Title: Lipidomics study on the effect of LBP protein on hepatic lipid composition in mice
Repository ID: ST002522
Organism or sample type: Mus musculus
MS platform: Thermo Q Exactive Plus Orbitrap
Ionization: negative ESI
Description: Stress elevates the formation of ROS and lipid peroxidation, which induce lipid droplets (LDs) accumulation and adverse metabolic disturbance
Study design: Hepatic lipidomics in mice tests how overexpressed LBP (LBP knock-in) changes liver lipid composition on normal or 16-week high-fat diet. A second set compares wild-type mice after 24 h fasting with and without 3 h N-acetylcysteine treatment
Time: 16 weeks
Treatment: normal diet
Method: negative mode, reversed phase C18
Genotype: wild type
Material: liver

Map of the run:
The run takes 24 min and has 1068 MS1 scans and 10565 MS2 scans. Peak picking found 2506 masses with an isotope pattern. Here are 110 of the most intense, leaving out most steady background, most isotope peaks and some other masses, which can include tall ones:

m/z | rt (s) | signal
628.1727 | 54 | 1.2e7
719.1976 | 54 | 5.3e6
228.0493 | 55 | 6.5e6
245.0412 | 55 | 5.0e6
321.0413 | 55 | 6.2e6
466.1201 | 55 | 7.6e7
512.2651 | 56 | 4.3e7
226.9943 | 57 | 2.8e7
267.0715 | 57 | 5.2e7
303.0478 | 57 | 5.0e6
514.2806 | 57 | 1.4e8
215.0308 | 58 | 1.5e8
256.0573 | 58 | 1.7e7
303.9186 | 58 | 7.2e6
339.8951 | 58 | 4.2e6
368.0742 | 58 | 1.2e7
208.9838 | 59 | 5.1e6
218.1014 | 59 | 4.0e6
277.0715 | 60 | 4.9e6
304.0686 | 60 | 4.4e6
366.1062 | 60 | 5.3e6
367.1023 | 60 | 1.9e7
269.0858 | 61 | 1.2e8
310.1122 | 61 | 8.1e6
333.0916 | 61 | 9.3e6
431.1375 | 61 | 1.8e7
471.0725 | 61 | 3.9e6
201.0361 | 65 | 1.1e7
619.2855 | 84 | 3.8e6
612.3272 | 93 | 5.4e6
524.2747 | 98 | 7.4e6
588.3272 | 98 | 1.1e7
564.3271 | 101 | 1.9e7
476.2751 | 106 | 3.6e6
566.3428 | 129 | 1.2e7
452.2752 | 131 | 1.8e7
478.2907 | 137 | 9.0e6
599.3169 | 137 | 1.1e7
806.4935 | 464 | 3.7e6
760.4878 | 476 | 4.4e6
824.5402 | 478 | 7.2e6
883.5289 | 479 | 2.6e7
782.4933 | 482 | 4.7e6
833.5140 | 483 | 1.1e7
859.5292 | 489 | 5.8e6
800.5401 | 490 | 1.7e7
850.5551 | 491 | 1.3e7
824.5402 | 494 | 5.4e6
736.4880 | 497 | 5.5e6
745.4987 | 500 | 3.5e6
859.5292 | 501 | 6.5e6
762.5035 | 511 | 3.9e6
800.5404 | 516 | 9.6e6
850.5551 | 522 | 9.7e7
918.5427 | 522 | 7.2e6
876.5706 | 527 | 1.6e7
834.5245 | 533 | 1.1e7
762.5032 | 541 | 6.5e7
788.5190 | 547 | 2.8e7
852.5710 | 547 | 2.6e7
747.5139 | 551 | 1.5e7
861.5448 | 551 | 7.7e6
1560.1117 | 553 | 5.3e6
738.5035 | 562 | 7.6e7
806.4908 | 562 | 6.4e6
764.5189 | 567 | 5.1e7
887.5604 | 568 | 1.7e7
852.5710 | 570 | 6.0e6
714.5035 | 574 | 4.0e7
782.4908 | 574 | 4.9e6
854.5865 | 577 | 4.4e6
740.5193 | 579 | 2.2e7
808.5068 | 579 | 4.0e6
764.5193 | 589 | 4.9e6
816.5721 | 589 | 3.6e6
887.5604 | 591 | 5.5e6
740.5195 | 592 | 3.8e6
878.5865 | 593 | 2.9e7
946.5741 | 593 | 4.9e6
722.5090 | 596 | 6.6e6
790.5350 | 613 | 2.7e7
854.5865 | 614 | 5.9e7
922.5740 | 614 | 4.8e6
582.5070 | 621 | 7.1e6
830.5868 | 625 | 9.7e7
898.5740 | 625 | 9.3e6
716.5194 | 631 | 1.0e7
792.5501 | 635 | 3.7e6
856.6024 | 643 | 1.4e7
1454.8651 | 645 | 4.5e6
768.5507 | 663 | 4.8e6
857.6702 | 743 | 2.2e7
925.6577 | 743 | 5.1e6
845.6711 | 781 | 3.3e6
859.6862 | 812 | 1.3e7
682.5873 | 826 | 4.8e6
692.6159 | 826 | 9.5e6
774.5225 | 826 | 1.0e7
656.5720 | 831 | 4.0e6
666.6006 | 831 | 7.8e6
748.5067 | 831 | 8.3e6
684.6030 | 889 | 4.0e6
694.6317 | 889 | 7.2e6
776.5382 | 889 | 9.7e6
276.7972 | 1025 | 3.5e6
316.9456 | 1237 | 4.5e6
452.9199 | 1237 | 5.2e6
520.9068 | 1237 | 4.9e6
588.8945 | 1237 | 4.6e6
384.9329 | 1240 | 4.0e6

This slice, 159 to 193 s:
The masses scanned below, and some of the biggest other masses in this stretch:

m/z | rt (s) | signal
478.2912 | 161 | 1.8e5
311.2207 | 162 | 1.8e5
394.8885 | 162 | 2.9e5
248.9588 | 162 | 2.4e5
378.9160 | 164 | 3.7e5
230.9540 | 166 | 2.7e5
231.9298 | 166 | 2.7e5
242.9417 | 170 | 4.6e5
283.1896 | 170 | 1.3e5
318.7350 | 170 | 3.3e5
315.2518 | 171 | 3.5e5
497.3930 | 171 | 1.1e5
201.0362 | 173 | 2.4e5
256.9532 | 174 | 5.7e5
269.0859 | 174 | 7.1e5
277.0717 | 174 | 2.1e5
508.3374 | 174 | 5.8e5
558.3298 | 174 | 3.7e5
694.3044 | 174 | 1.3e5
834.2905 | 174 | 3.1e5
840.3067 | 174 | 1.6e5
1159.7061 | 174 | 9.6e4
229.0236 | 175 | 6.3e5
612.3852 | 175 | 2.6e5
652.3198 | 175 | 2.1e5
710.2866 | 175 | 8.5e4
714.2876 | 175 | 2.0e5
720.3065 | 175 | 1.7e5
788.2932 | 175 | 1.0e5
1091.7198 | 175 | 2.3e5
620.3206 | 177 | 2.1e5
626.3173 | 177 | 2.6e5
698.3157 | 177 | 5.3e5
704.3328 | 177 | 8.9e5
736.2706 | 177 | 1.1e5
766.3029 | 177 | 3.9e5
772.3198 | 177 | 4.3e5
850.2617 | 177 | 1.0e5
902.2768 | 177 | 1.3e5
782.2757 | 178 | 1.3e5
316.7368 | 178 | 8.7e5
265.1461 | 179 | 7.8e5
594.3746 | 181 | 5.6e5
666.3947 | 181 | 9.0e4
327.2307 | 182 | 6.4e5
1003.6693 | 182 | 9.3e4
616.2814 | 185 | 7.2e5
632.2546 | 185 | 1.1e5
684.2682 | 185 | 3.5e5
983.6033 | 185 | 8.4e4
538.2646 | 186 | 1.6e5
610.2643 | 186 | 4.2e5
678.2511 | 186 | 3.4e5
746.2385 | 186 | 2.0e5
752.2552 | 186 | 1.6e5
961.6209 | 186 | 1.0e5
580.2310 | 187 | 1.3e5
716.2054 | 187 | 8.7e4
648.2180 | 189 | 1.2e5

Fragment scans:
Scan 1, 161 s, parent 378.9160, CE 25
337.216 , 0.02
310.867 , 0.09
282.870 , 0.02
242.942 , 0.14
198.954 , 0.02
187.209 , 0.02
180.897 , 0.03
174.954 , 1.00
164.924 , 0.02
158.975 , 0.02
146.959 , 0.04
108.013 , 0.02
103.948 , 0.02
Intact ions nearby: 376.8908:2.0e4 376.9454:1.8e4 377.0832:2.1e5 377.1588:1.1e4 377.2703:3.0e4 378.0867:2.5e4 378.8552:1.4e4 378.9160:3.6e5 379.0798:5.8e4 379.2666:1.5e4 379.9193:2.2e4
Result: Reads as inorganic or metal-containing ion.

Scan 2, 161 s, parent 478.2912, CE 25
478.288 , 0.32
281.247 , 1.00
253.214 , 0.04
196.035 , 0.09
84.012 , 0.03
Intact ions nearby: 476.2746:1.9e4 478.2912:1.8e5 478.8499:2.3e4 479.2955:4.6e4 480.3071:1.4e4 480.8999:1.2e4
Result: Likely formula C23H46NO7P ([M-H]-, ion C23H45NO7P-). Class: Glycerophospholipids.
Peaks: 478.288: C23H45NO7P- (precursor); 281.247: C18H33O2-

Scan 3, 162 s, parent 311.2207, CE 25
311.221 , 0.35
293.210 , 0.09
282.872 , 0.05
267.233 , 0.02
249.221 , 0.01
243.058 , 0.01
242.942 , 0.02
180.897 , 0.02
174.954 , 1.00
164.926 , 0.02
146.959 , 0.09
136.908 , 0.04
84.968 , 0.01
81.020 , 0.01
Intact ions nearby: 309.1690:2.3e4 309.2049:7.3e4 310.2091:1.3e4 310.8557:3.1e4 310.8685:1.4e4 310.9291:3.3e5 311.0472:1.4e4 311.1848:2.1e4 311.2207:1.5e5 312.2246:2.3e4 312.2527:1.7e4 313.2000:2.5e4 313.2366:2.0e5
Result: Tentative composition C18H31O4-. Much of the strong signal is not assigned to this ion. The spectrum may be mixed.

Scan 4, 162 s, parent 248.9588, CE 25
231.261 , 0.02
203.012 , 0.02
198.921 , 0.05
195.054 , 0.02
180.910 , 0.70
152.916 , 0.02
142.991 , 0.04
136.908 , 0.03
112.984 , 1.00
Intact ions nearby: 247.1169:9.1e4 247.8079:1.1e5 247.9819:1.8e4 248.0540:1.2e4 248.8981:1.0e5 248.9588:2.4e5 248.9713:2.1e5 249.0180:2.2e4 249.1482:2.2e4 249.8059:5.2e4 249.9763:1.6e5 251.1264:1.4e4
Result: Tentative composition C10H2O6P-. Possibly formed in the source. Much of the strong signal is not assigned to this ion. The spectrum may be mixed.

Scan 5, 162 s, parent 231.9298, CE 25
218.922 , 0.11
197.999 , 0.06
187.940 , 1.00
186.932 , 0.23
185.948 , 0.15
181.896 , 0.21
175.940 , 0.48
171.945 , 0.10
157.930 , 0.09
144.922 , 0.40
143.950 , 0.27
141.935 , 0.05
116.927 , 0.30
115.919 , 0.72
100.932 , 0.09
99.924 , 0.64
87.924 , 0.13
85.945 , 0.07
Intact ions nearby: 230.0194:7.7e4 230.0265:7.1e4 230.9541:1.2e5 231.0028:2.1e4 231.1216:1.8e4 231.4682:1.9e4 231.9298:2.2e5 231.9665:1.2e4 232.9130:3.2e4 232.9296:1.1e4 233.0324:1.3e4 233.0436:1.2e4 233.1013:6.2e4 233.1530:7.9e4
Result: Reads as inorganic or metal-containing ion.

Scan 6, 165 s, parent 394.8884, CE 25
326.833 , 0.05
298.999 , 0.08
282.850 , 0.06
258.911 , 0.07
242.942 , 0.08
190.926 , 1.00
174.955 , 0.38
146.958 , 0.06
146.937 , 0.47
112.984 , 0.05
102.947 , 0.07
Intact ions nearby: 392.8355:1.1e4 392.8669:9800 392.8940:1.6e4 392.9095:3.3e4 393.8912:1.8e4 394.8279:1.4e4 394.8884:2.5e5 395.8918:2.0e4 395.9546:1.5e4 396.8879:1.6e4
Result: Reads as inorganic or metal-containing ion.

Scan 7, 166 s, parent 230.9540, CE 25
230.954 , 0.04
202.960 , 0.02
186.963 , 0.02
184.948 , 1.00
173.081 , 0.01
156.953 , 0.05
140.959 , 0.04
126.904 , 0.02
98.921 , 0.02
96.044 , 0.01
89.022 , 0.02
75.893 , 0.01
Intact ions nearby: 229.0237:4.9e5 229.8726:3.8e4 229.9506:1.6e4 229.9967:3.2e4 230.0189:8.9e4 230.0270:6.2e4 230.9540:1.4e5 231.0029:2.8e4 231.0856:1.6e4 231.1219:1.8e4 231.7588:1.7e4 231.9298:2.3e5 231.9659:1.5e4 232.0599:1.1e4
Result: Reads as inorganic or metal-containing ion.

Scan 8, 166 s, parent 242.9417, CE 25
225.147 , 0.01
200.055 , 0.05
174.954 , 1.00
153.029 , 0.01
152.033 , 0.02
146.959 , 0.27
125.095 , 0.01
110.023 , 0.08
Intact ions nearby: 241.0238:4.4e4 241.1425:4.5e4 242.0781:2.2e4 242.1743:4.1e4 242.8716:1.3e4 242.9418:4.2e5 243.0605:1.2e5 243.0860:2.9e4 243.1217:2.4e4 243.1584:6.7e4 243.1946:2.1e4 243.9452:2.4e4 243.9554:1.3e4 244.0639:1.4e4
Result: Reads as inorganic or metal-containing ion.

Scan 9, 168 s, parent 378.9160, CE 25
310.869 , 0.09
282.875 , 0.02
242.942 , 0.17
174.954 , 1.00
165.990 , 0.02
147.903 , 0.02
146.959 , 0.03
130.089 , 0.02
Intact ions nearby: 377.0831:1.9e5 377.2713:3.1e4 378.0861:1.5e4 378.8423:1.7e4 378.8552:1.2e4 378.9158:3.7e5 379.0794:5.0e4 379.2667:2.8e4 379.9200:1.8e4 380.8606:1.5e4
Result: Reads as inorganic or metal-containing ion.

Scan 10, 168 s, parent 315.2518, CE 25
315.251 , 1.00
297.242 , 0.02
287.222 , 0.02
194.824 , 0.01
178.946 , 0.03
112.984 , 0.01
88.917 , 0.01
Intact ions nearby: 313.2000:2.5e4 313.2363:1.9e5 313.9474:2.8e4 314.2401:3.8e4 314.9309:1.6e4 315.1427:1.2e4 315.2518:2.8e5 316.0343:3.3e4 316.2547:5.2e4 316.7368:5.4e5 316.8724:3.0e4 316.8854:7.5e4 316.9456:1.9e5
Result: Ion formula C18H35O4-; adduct and structure open. A better scan would help confirm this.

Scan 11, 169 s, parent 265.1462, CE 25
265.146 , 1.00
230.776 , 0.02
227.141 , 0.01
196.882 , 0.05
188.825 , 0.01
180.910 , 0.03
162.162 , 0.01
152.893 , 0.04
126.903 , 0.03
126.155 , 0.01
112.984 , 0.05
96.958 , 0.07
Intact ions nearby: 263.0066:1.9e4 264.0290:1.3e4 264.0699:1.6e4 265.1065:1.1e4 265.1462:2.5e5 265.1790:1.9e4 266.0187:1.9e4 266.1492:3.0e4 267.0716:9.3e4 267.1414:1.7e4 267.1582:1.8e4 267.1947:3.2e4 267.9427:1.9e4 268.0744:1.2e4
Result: Reads as inorganic or metal-containing ion.

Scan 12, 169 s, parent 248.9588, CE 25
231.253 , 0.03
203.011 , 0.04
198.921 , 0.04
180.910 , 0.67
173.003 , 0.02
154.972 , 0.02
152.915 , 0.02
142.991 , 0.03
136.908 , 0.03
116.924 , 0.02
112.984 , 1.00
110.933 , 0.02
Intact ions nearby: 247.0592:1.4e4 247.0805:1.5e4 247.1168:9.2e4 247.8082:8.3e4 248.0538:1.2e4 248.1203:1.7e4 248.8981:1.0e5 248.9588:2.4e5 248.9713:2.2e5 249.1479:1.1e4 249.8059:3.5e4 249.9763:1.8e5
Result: Reads as inorganic or metal-containing ion. The spectrum may be mixed.

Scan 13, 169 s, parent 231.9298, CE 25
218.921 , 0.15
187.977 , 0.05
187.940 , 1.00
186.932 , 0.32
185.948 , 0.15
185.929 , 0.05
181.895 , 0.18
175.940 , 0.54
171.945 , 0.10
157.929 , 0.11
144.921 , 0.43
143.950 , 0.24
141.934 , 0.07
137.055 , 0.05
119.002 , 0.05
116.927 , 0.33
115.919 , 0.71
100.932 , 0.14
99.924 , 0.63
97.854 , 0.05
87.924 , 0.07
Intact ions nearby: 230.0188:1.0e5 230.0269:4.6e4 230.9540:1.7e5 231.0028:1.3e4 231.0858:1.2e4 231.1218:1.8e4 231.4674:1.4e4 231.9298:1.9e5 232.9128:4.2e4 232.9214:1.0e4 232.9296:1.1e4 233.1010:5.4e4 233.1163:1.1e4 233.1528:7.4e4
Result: Reads as inorganic or metal-containing ion.

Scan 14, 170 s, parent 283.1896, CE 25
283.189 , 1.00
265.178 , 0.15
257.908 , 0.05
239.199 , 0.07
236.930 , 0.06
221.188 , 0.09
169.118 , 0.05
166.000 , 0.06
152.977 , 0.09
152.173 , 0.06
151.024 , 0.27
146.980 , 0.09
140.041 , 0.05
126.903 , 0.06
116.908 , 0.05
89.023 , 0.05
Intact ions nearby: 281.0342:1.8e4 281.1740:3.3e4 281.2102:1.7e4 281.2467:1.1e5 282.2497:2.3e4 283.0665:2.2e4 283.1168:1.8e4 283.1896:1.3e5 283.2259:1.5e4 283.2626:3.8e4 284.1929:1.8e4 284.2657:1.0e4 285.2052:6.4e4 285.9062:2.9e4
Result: Tentative composition C16H27O4-. The call may need more than this one scan.

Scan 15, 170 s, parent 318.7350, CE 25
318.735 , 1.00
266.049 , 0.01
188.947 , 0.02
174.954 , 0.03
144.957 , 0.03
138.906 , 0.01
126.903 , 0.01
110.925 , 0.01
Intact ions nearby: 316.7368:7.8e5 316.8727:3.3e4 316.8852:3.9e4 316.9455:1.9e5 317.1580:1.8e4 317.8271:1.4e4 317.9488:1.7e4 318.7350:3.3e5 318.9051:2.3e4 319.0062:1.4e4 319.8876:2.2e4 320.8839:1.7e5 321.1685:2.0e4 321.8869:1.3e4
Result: Reads as inorganic or metal-containing ion.

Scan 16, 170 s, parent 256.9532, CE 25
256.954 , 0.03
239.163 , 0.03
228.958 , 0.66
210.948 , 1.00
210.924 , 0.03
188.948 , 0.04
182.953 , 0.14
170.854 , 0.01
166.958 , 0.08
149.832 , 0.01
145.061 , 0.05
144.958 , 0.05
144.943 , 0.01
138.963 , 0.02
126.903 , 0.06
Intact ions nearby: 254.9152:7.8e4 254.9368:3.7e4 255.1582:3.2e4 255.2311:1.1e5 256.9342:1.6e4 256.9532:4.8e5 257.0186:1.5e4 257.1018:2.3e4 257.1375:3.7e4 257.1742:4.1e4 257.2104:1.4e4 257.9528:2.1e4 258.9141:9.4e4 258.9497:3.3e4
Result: Reads as inorganic or metal-containing ion.

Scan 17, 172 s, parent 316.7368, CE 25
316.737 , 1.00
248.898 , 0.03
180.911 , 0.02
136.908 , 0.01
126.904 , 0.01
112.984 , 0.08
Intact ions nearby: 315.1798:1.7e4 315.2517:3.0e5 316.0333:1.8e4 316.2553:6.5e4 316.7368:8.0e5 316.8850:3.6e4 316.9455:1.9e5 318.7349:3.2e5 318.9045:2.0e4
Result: Reads as inorganic or metal-containing ion.

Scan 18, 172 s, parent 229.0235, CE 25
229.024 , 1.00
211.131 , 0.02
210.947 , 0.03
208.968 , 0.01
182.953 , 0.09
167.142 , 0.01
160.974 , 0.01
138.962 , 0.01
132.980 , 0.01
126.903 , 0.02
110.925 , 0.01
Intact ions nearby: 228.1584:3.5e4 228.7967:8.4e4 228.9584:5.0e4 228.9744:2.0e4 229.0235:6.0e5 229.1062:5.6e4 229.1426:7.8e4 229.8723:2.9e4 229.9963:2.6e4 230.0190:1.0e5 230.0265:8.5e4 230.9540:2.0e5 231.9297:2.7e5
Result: Reads as inorganic or metal-containing ion.

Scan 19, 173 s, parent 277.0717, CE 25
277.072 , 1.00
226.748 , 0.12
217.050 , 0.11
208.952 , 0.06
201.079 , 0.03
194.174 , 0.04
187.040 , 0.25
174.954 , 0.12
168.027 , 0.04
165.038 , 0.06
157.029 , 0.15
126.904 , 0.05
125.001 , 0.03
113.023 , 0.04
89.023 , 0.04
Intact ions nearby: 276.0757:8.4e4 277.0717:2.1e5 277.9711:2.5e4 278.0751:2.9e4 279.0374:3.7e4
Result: Losses from the precursor: C2H4O2 to 217.050. No formula scored well. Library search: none.

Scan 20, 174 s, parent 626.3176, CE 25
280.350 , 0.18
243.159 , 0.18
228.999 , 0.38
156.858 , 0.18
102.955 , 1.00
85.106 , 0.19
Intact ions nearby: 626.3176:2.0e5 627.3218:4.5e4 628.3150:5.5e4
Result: Tentative composition C27H55ClNNaO9P-. Another ion of the same compound would help confirm this.
Peaks: 228.999: C4H12ClNaO5P-; 102.955: HNaO3P-

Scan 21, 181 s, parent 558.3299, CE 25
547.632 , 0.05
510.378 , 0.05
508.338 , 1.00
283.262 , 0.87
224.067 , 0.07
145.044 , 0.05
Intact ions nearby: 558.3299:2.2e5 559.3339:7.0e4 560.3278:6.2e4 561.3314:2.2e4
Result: Ion formula C26H54ClNO7P-; adduct and structure open.

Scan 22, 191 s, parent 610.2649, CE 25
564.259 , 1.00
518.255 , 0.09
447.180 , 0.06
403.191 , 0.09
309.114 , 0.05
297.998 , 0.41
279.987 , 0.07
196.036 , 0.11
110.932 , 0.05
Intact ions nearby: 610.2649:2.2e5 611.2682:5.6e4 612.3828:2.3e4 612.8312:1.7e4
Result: Losses from the precursor: CH2O2 to 564.259. Ranked ion formulas (unconfirmed): C30H44NO10S- 0.13. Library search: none.

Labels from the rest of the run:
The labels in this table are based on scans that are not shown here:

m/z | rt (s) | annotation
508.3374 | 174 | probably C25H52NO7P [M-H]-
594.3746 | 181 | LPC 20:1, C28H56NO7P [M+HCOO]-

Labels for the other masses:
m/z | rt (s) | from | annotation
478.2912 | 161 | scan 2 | probably C23H46NO7P [M-H]-
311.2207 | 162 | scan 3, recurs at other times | tentatively C18H31O4- (the spectrum may be mixed) (perhaps background, or a peak's tail)
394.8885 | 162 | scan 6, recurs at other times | probably an inorganic or metal-containing ion (perhaps background, or a peak's tail)
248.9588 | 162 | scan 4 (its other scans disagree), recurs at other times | tentatively C10H2O6P- (the spectrum may be mixed) (perhaps background, or a peak's tail)
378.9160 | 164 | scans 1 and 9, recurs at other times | probably an inorganic or metal-containing ion (perhaps background, or a peak's tail)
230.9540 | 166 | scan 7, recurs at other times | probably an inorganic or metal-containing ion (perhaps background, or a peak's tail)
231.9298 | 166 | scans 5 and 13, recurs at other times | probably an inorganic or metal-containing ion (perhaps background, or a peak's tail)
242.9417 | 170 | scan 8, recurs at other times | probably an inorganic or metal-containing ion (perhaps background, or a peak's tail)
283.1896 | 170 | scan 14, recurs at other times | tentatively C16H27O4- (perhaps background, or a peak's tail)
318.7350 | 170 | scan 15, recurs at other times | probably an inorganic or metal-containing ion (perhaps background, or a peak's tail)
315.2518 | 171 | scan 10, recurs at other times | probably C18H35O4- (perhaps background, or a peak's tail)
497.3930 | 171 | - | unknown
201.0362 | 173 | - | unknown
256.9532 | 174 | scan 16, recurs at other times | probably an inorganic or metal-containing ion (perhaps background, or a peak's tail)
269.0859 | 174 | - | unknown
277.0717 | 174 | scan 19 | unknown
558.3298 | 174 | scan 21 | probably C26H54ClNO7P-
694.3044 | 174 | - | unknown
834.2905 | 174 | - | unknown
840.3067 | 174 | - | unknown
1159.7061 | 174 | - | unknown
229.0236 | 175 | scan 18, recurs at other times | probably an inorganic or metal-containing ion (perhaps background, or a peak's tail)
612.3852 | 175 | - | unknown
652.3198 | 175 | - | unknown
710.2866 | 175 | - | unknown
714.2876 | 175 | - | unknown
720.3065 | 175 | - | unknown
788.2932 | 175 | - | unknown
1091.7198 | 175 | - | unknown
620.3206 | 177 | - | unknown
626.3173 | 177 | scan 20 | tentatively C27H55ClNNaO9P-
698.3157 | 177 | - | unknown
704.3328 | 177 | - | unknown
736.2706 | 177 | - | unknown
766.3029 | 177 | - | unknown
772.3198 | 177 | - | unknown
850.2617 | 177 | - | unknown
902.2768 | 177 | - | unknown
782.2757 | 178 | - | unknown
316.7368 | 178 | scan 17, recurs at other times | probably an inorganic or metal-containing ion (perhaps background, or a peak's tail)
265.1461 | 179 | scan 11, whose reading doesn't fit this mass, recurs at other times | unknown (perhaps background, or a peak's tail)
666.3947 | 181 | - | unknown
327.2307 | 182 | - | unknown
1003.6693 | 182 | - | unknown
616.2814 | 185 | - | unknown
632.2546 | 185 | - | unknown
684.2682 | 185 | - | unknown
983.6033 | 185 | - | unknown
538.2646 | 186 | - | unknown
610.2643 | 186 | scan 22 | unknown
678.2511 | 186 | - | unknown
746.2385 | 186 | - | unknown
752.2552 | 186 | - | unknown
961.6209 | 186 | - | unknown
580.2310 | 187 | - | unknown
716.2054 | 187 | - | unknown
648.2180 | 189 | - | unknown